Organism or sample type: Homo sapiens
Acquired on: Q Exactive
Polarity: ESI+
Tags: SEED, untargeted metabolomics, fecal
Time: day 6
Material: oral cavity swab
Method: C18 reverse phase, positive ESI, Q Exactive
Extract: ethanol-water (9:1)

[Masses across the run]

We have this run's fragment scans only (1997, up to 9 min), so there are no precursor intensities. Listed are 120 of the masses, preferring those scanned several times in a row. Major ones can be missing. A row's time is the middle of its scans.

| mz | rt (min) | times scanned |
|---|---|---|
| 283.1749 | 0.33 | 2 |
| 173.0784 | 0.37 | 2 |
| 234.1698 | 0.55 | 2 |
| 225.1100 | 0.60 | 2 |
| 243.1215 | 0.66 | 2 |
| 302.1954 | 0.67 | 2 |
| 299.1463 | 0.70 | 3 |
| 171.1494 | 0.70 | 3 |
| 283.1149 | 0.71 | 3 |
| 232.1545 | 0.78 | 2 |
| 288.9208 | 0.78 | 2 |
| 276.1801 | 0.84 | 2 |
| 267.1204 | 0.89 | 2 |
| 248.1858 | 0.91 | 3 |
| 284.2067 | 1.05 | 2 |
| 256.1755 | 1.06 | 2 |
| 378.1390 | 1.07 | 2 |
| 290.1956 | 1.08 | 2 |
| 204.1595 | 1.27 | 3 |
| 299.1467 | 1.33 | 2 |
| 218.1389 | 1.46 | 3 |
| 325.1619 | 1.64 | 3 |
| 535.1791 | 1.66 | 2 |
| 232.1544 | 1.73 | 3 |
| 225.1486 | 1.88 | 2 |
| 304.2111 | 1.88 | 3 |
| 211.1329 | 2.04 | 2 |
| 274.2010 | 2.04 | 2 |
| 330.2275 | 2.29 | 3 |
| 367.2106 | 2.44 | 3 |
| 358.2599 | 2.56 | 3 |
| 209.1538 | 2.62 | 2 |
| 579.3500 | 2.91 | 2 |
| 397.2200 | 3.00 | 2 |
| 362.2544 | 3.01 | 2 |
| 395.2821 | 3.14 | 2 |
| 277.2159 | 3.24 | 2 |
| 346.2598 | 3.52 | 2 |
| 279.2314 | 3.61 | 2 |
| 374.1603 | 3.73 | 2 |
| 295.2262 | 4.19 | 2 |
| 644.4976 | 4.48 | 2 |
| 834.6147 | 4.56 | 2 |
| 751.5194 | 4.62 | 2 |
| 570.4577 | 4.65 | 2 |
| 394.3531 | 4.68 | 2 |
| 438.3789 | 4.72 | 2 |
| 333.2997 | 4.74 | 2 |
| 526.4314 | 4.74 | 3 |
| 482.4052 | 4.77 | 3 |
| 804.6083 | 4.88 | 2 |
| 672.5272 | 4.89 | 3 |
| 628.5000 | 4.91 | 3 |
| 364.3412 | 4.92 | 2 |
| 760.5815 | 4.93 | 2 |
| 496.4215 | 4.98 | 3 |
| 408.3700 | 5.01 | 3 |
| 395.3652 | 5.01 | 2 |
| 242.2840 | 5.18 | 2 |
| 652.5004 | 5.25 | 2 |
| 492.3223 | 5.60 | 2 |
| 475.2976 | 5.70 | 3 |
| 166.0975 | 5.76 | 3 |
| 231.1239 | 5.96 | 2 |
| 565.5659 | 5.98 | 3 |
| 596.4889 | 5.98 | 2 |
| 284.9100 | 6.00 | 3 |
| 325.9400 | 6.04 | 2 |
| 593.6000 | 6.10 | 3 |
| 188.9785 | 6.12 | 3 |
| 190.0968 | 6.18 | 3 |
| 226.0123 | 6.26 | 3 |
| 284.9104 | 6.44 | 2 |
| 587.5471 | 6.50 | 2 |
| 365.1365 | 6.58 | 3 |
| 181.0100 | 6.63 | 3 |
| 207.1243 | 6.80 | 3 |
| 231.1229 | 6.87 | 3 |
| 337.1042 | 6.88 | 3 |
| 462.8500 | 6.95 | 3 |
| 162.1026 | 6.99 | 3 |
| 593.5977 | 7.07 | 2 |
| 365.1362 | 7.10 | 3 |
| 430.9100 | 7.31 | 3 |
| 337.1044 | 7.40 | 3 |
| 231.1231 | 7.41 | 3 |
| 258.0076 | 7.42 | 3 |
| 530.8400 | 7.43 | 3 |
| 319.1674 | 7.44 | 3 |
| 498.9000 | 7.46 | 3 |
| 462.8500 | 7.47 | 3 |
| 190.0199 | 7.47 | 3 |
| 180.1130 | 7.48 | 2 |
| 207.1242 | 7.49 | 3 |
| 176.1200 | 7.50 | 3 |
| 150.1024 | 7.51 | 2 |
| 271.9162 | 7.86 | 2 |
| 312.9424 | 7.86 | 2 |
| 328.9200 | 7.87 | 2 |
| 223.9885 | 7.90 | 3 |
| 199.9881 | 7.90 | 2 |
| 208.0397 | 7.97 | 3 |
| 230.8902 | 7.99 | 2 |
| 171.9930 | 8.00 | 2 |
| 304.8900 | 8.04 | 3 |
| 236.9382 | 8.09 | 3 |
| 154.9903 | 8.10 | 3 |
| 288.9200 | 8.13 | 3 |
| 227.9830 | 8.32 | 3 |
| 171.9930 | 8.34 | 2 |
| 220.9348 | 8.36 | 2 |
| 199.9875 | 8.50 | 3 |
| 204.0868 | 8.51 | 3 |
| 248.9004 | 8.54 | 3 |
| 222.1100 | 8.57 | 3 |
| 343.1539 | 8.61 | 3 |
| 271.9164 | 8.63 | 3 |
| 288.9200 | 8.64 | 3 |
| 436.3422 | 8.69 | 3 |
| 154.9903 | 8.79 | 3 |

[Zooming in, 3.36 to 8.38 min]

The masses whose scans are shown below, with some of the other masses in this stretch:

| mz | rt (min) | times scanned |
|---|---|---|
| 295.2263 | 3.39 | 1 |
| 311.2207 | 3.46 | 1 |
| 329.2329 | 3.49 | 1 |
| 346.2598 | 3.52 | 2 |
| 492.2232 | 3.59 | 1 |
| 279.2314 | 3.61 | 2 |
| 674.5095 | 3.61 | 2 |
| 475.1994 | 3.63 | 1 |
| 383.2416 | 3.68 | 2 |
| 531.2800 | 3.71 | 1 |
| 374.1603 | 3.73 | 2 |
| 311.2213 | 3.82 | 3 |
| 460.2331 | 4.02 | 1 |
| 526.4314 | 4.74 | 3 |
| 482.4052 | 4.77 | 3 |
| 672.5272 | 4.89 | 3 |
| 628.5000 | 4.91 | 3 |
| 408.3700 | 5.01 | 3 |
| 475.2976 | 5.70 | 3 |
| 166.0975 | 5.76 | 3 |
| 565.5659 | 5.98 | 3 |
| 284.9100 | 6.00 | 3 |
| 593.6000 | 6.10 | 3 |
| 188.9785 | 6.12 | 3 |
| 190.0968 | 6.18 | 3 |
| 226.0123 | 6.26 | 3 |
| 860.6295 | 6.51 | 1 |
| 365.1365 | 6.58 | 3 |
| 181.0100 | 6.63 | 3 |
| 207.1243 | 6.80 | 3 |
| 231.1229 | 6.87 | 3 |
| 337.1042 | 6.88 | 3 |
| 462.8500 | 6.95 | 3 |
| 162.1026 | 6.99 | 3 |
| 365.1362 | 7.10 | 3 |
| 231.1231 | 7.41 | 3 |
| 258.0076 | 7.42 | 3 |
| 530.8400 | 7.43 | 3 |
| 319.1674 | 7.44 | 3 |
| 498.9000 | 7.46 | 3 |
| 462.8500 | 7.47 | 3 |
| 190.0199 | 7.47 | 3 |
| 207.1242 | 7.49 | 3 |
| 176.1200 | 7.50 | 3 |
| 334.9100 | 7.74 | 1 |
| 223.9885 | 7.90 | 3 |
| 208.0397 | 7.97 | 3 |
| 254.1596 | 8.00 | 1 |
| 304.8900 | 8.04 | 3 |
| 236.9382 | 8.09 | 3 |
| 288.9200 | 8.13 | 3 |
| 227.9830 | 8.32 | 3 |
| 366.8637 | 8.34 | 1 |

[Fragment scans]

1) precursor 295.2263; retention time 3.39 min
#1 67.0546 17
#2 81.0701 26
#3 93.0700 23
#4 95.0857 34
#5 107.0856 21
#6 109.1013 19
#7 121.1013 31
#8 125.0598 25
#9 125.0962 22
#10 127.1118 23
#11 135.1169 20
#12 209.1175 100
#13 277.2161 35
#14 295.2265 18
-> The ion is C18H31O3+. Confidence 1.00.
Assigned peaks: m/z 295.2265 precursor; m/z 277.2161 C18H29O2+ loss of H2O; m/z 209.1175 C12H17O3+ loss of C6H14; m/z 135.1169 C10H15+; m/z 127.1118 C8H15O+; m/z 125.0962 C8H13O+; m/z 125.0598 C7H9O2+; m/z 121.1013 C9H13+; m/z 109.1013 C8H13+; m/z 107.0856 C8H11+; m/z 95.0857 C7H11+; m/z 93.0700 C7H9+; m/z 81.0701 C6H9+; m/z 67.0546 C5H7+

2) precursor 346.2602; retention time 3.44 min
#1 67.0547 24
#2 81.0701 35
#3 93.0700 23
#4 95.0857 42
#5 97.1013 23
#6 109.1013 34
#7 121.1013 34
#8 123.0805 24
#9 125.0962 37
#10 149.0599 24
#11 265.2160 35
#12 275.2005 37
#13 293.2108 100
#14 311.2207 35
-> Ion C18H36NO5+, likely [M+NH4]+ of C18H32O5; structure open. Confidence 0.95.
Assigned peaks: m/z 311.2207 C18H31O4+ loss of H2O + NH3; m/z 293.2108 C18H29O3+ loss of 2 H2O + NH3; m/z 275.2005 C18H27O2+; m/z 265.2160 C17H29O2+; m/z 149.0599 C9H9O2+; m/z 125.0962 C8H13O+; m/z 123.0805 C8H11O+; m/z 121.1013 C9H13+; m/z 109.1013 C8H13+; m/z 97.1013 C7H13+; m/z 95.0857 C7H11+; m/z 93.0700 C7H9+; m/z 81.0701 C6H9+; m/z 67.0547 C5H7+

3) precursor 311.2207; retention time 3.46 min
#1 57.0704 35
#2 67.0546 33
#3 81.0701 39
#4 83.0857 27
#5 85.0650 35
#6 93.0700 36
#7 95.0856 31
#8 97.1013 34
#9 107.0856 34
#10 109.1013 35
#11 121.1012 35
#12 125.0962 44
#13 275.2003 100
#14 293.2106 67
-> The ion is C18H31O4+. Confidence 1.00.
Assigned peaks: m/z 293.2106 C18H29O3+ loss of H2O; m/z 275.2003 C18H27O2+ loss of 2 H2O; m/z 125.0962 C8H13O+; m/z 121.1012 C9H13+; m/z 109.1013 C8H13+; m/z 107.0856 C8H11+; m/z 97.1013 C7H13+; m/z 95.0856 C7H11+; m/z 93.0700 C7H9+; m/z 85.0650 C5H9O+; m/z 83.0857 C6H11+; m/z 81.0701 C6H9+; m/z 67.0546 C5H7+; m/z 57.0704 C4H9+

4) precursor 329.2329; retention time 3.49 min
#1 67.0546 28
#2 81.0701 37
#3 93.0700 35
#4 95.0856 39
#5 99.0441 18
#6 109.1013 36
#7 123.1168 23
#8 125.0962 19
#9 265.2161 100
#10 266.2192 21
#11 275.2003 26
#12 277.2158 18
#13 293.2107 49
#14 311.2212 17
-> Appears at about the same time as scan 2, and together they fit one molecule, C18H32O5, as [M+NH4]+ there and [M+H]+ here. So this ion is probably C18H33O5+.
Assigned peaks: m/z 311.2212 C18H31O4+ loss of H2O; m/z 293.2107 C18H29O3+ loss of 2 H2O; m/z 275.2003 C18H27O2+ loss of 3 H2O; m/z 265.2161 C17H29O2+ loss of CH2O2 + H2O; m/z 125.0962 C8H13O+; m/z 123.1168 C9H15+; m/z 109.1013 C8H13+; m/z 95.0856 C7H11+; m/z 93.0700 C7H9+; m/z 81.0701 C6H9+; m/z 67.0546 C5H7+

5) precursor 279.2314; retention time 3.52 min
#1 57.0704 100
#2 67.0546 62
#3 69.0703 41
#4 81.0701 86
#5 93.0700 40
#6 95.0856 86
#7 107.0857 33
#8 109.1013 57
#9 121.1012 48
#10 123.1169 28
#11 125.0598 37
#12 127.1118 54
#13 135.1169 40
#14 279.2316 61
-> The ion is C18H31O2+. Confidence 1.00.
Assigned peaks: m/z 279.2316 precursor; m/z 135.1169 C10H15+; m/z 127.1118 C8H15O+; m/z 125.0598 C7H9O2+; m/z 123.1169 C9H15+; m/z 121.1012 C9H13+; m/z 109.1013 C8H13+; m/z 107.0857 C8H11+; m/z 95.0856 C7H11+; m/z 93.0700 C7H9+; m/z 81.0701 C6H9+; m/z 69.0703 C5H9+; m/z 67.0546 C5H7+; m/z 57.0704 C4H9+

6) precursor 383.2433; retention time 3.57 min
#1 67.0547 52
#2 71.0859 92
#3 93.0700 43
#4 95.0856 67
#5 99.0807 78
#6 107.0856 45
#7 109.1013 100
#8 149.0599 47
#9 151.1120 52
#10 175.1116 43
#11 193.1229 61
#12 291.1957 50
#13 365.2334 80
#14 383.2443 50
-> Ion formula probably C21H35O6+. Confidence 0.74.
Assigned peaks: m/z 383.2443 precursor; m/z 365.2334 C21H33O5+ loss of H2O; m/z 291.1957 C18H27O3+ loss of C3H8O3; m/z 193.1229 C12H17O2+; m/z 175.1116 C12H15O+; m/z 151.1120 C10H15O+; m/z 149.0599 C9H9O2+; m/z 109.1013 C8H13+; m/z 107.0856 C8H11+; m/z 99.0807 C6H11O+; m/z 95.0856 C7H11+; m/z 93.0700 C7H9+; m/z 71.0859 C5H11+; m/z 67.0547 C5H7+

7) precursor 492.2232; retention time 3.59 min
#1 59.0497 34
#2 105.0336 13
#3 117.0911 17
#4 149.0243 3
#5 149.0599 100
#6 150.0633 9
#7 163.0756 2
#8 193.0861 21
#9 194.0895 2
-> Ion C25H34NO9+, likely [M+NH4]+ of C25H30O9; structure open. Confidence 0.97.
Assigned peaks: m/z 193.0861 C11H13O3+; m/z 149.0599 C9H9O2+; m/z 117.0911 C6H13O2+; m/z 105.0336 C7H5O+; m/z 59.0497 C3H7O+

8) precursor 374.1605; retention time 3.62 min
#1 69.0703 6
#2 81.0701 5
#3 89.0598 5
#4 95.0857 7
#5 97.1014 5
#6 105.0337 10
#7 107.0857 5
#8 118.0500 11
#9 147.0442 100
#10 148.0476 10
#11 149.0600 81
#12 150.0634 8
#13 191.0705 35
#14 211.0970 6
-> Ion C20H24NO6+, likely [M+NH4]+ of C20H20O6; structure open. Confidence 0.98.
Assigned peaks: m/z 211.0970 C11H15O4+; m/z 191.0705 C11H11O3+; m/z 149.0600 C9H9O2+; m/z 147.0442 C9H7O2+; m/z 107.0857 C8H11+; m/z 105.0337 C7H5O+; m/z 97.1014 C7H13+; m/z 95.0857 C7H11+; m/z 89.0598 C4H9O2+; m/z 81.0701 C6H9+; m/z 69.0703 C5H9+

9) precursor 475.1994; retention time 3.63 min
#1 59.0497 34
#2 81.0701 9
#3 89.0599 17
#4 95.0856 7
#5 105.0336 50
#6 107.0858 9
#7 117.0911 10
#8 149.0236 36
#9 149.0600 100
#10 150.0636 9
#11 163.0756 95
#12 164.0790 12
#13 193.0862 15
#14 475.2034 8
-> Elutes with scan 7, and together they fit one molecule, C25H30O9, as [M+NH4]+ there and [M+H]+ here. Tentatively O=C(OCCOCCOCCOCCOCCOC(=O)c1ccccc1)C(=O)c1ccccc1 or a related isomer (C25H30O9, [M+H]+). Confidence 0.50.
Possible structures for C25H30O9 [M+H]+ (probability): O=C(OCCOCCOCCOCCOCCOC(=O)c1ccccc1)C(=O)c1ccccc1: 0.16; other: 0.84
Assigned peaks: m/z 193.0862 C11H13O3+; m/z 163.0756 C10H11O2+; m/z 149.0600 C9H9O2+; m/z 149.0236 C8H5O3+; m/z 117.0911 C6H13O2+; m/z 107.0858 C8H11+; m/z 105.0336 C7H5O+; m/z 95.0856 C7H11+; m/z 89.0599 C4H9O2+; m/z 81.0701 C6H9+; m/z 59.0497 C3H7O+

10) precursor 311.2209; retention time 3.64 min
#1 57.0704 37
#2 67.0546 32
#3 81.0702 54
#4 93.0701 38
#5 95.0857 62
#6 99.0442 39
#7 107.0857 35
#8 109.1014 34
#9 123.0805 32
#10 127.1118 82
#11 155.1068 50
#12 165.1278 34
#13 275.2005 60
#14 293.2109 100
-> The ion is C18H31O4+. Confidence 0.99.
Assigned peaks: m/z 293.2109 C18H29O3+ loss of H2O; m/z 275.2005 C18H27O2+ loss of 2 H2O; m/z 165.1278 C11H17O+; m/z 155.1068 C9H15O2+; m/z 127.1118 C8H15O+; m/z 123.0805 C8H11O+; m/z 109.1014 C8H13+; m/z 107.0857 C8H11+; m/z 99.0442 C5H7O2+; m/z 95.0857 C7H11+; m/z 93.0701 C7H9+; m/z 81.0702 C6H9+; m/z 67.0546 C5H7+; m/z 57.0704 C4H9+

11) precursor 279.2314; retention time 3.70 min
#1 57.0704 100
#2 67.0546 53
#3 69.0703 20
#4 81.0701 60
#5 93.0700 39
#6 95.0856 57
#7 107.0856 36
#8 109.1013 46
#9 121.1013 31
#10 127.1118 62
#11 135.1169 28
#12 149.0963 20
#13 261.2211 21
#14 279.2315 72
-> The ion is C18H31O2+. Confidence 1.00.
Assigned peaks: m/z 279.2315 precursor; m/z 261.2211 C18H29O+ loss of H2O; m/z 149.0963 C10H13O+; m/z 135.1169 C10H15+; m/z 127.1118 C8H15O+; m/z 121.1013 C9H13+; m/z 109.1013 C8H13+; m/z 107.0856 C8H11+; m/z 95.0856 C7H11+; m/z 93.0700 C7H9+; m/z 81.0701 C6H9+; m/z 69.0703 C5H9+; m/z 67.0546 C5H7+; m/z 57.0704 C4H9+

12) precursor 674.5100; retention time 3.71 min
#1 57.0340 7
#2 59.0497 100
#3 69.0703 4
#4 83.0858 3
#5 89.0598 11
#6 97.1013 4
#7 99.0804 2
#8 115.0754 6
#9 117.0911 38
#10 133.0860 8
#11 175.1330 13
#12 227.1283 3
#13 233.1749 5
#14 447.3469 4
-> C33H68O12, seen as [M+NH4]+; assigned to PPG (11), CC(O)COC(C)COC(C)COC(C)COC(C)COC(C)COC(C)COC(C)COC(C)COC(C)COC(C)CO. Confidence 0.92.
Possible structures for C33H68O12 [M+NH4]+ (probability): PPG (11), CC(O)COC(C)COC(C)COC(C)COC(C)COC(C)COC(C)COC(C)COC(C)COC(C)COC(C)CO: 0.92; other: 0.08
Assigned peaks: m/z 233.1749 C12H25O4+; m/z 175.1330 C9H19O3+; m/z 133.0860 C6H13O3+; m/z 117.0911 C6H13O2+; m/z 115.0754 C6H11O2+; m/z 89.0598 C4H9O2+ from *COC(C)CO; m/z 59.0497 C3H7O+; m/z 57.0340 C3H5O+

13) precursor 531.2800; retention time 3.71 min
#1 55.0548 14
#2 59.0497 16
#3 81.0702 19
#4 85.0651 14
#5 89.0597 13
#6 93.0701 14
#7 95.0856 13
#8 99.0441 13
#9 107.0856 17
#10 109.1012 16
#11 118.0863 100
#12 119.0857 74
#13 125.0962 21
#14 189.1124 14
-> Fragments with one fitting formula: 119.0857 C9H11+, 118.0863 C5H12NO2+, 109.1012 C8H13+, 107.0856 C8H11+, 95.0856 C7H11+, 93.0701 C7H9+, 89.0597 C4H9O2+, 81.0702 C6H9+, 59.0497 C3H7O+, 55.0548 C4H7+. No confident formula. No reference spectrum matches.

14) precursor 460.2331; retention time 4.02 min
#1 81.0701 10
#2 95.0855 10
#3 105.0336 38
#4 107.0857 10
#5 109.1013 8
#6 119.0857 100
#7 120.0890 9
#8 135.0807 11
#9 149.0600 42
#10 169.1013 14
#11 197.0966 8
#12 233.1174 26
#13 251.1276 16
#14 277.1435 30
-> Ion C25H34NO7+, likely [M+NH4]+ of C25H30O7; structure open. A better scan would help confirm this. Confidence 0.88.
Assigned peaks: m/z 277.1435 C16H21O4+; m/z 251.1276 C14H19O4+; m/z 233.1174 C14H17O3+; m/z 197.0966 C14H13O+; m/z 169.1013 C13H13+; m/z 149.0600 C9H9O2+; m/z 135.0807 C9H11O+; m/z 119.0857 C9H11+; m/z 109.1013 C8H13+; m/z 107.0857 C8H11+; m/z 105.0336 C7H5O+; m/z 95.0855 C7H11+; m/z 81.0701 C6H9+

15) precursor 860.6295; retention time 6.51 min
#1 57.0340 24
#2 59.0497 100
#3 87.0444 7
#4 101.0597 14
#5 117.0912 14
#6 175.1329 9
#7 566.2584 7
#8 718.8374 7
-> Fragments with one fitting formula: 87.0444 C4H7O2+, 59.0497 C3H7O+, 57.0340 C3H5O+. No confident formula. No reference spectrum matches.

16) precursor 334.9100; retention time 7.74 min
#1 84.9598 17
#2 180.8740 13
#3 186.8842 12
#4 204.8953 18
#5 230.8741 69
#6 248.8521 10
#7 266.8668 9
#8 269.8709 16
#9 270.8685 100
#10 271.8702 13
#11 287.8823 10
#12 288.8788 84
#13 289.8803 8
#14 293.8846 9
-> Reads as inorganic or metal-containing ion. Confidence 0.80.

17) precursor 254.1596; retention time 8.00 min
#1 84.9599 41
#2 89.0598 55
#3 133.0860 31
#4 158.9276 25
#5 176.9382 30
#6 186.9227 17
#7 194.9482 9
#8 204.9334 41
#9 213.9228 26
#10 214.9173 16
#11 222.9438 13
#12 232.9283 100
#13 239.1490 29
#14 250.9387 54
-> The ion is C10H24NO6+. A better scan would help confirm this. Much of the strong signal is not assigned to this ion.

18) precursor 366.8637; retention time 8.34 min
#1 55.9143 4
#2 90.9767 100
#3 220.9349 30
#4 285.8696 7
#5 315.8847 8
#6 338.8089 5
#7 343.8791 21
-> Reads as inorganic or metal-containing ion. Confidence 0.80.

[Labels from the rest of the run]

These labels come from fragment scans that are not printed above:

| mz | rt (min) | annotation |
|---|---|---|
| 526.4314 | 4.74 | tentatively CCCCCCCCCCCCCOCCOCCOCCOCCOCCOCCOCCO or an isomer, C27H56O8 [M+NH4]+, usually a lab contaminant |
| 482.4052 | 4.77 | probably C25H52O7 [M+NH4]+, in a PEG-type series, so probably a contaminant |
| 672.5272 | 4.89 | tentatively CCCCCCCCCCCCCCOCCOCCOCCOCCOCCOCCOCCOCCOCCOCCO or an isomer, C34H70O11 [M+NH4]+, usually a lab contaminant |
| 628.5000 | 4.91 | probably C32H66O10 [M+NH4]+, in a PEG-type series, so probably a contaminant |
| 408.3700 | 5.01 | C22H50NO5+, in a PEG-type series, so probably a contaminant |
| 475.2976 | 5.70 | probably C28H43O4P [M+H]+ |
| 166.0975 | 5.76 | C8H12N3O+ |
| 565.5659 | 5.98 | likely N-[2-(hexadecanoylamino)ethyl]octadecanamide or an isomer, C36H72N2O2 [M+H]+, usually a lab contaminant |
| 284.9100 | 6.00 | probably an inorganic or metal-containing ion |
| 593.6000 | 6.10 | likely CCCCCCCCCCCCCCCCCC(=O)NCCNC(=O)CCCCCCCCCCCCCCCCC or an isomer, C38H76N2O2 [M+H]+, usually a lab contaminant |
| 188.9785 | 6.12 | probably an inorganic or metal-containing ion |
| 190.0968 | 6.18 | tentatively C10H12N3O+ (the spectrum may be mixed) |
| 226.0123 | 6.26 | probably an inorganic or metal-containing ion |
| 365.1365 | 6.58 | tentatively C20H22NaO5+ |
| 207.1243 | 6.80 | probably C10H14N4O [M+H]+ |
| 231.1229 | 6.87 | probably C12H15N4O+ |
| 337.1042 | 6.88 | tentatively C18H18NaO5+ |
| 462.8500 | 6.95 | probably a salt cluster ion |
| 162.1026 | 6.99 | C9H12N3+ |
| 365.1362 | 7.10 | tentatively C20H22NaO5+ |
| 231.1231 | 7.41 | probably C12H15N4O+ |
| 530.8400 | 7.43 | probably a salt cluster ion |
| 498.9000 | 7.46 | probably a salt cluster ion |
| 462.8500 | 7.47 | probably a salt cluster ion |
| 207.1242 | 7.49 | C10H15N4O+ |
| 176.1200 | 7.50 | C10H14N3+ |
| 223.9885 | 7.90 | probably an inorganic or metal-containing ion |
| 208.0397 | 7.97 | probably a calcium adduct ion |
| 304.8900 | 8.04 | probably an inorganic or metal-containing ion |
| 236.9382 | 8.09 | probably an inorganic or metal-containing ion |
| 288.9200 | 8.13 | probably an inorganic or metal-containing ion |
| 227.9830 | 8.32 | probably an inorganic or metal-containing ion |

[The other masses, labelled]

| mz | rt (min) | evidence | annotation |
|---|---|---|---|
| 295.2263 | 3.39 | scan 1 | C18H31O3+ |
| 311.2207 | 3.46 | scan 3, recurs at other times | C18H31O4+ (perhaps background, or a peak's tail) |
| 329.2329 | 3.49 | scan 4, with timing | probably [M+H]+ of the molecule that gives 346.2598 (C18H32O5) |
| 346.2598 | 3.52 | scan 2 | probably C18H32O5 [M+NH4]+ |
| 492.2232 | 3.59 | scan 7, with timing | probably [M+NH4]+ of the molecule that gives 475.1994 (C25H30O9), usually a lab contaminant |
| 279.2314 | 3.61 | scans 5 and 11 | C18H31O2+ |
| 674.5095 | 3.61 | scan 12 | PPG (11), C33H68O12 [M+NH4]+, usually a lab contaminant |
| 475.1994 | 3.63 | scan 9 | tentatively O=C(OCCOCCOCCOCCOCCOC(=O)c1ccccc1)C(=O)c1ccccc1 or an isomer, C25H30O9 [M+H]+, usually a lab contaminant |
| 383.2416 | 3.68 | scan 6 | tentatively C21H35O6+ |
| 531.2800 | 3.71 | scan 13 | unknown |
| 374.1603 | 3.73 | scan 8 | probably C20H20O6 [M+NH4]+ |
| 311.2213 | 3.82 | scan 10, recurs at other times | C18H31O4+ (perhaps background, or a peak's tail) |
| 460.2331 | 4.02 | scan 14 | probably C25H30O7 [M+NH4]+ |
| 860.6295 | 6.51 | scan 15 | unknown |
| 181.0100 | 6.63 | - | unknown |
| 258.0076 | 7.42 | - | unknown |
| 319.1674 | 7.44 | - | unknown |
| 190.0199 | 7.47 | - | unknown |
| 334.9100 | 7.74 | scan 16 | probably an inorganic or metal-containing ion |
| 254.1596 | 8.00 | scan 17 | probably C10H24NO6+ (the spectrum may be mixed) |
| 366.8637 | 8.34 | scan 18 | probably an inorganic or metal-containing ion |

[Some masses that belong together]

- At 3.52 min, 2 masses probably come from one molecule, C18H32O5: 346.2598 [M+NH4]+ and 329.2329 [M+H]+.
- At 3.63 min, 2 masses probably come from one molecule, tentatively O=C(OCCOCCOCCOCCOCCOC(=O)c1ccccc1)C(=O)c1ccccc1 or an isomer (C25H30O9), usually a lab contaminant: 475.1994 [M+H]+ and 492.2232 [M+NH4]+.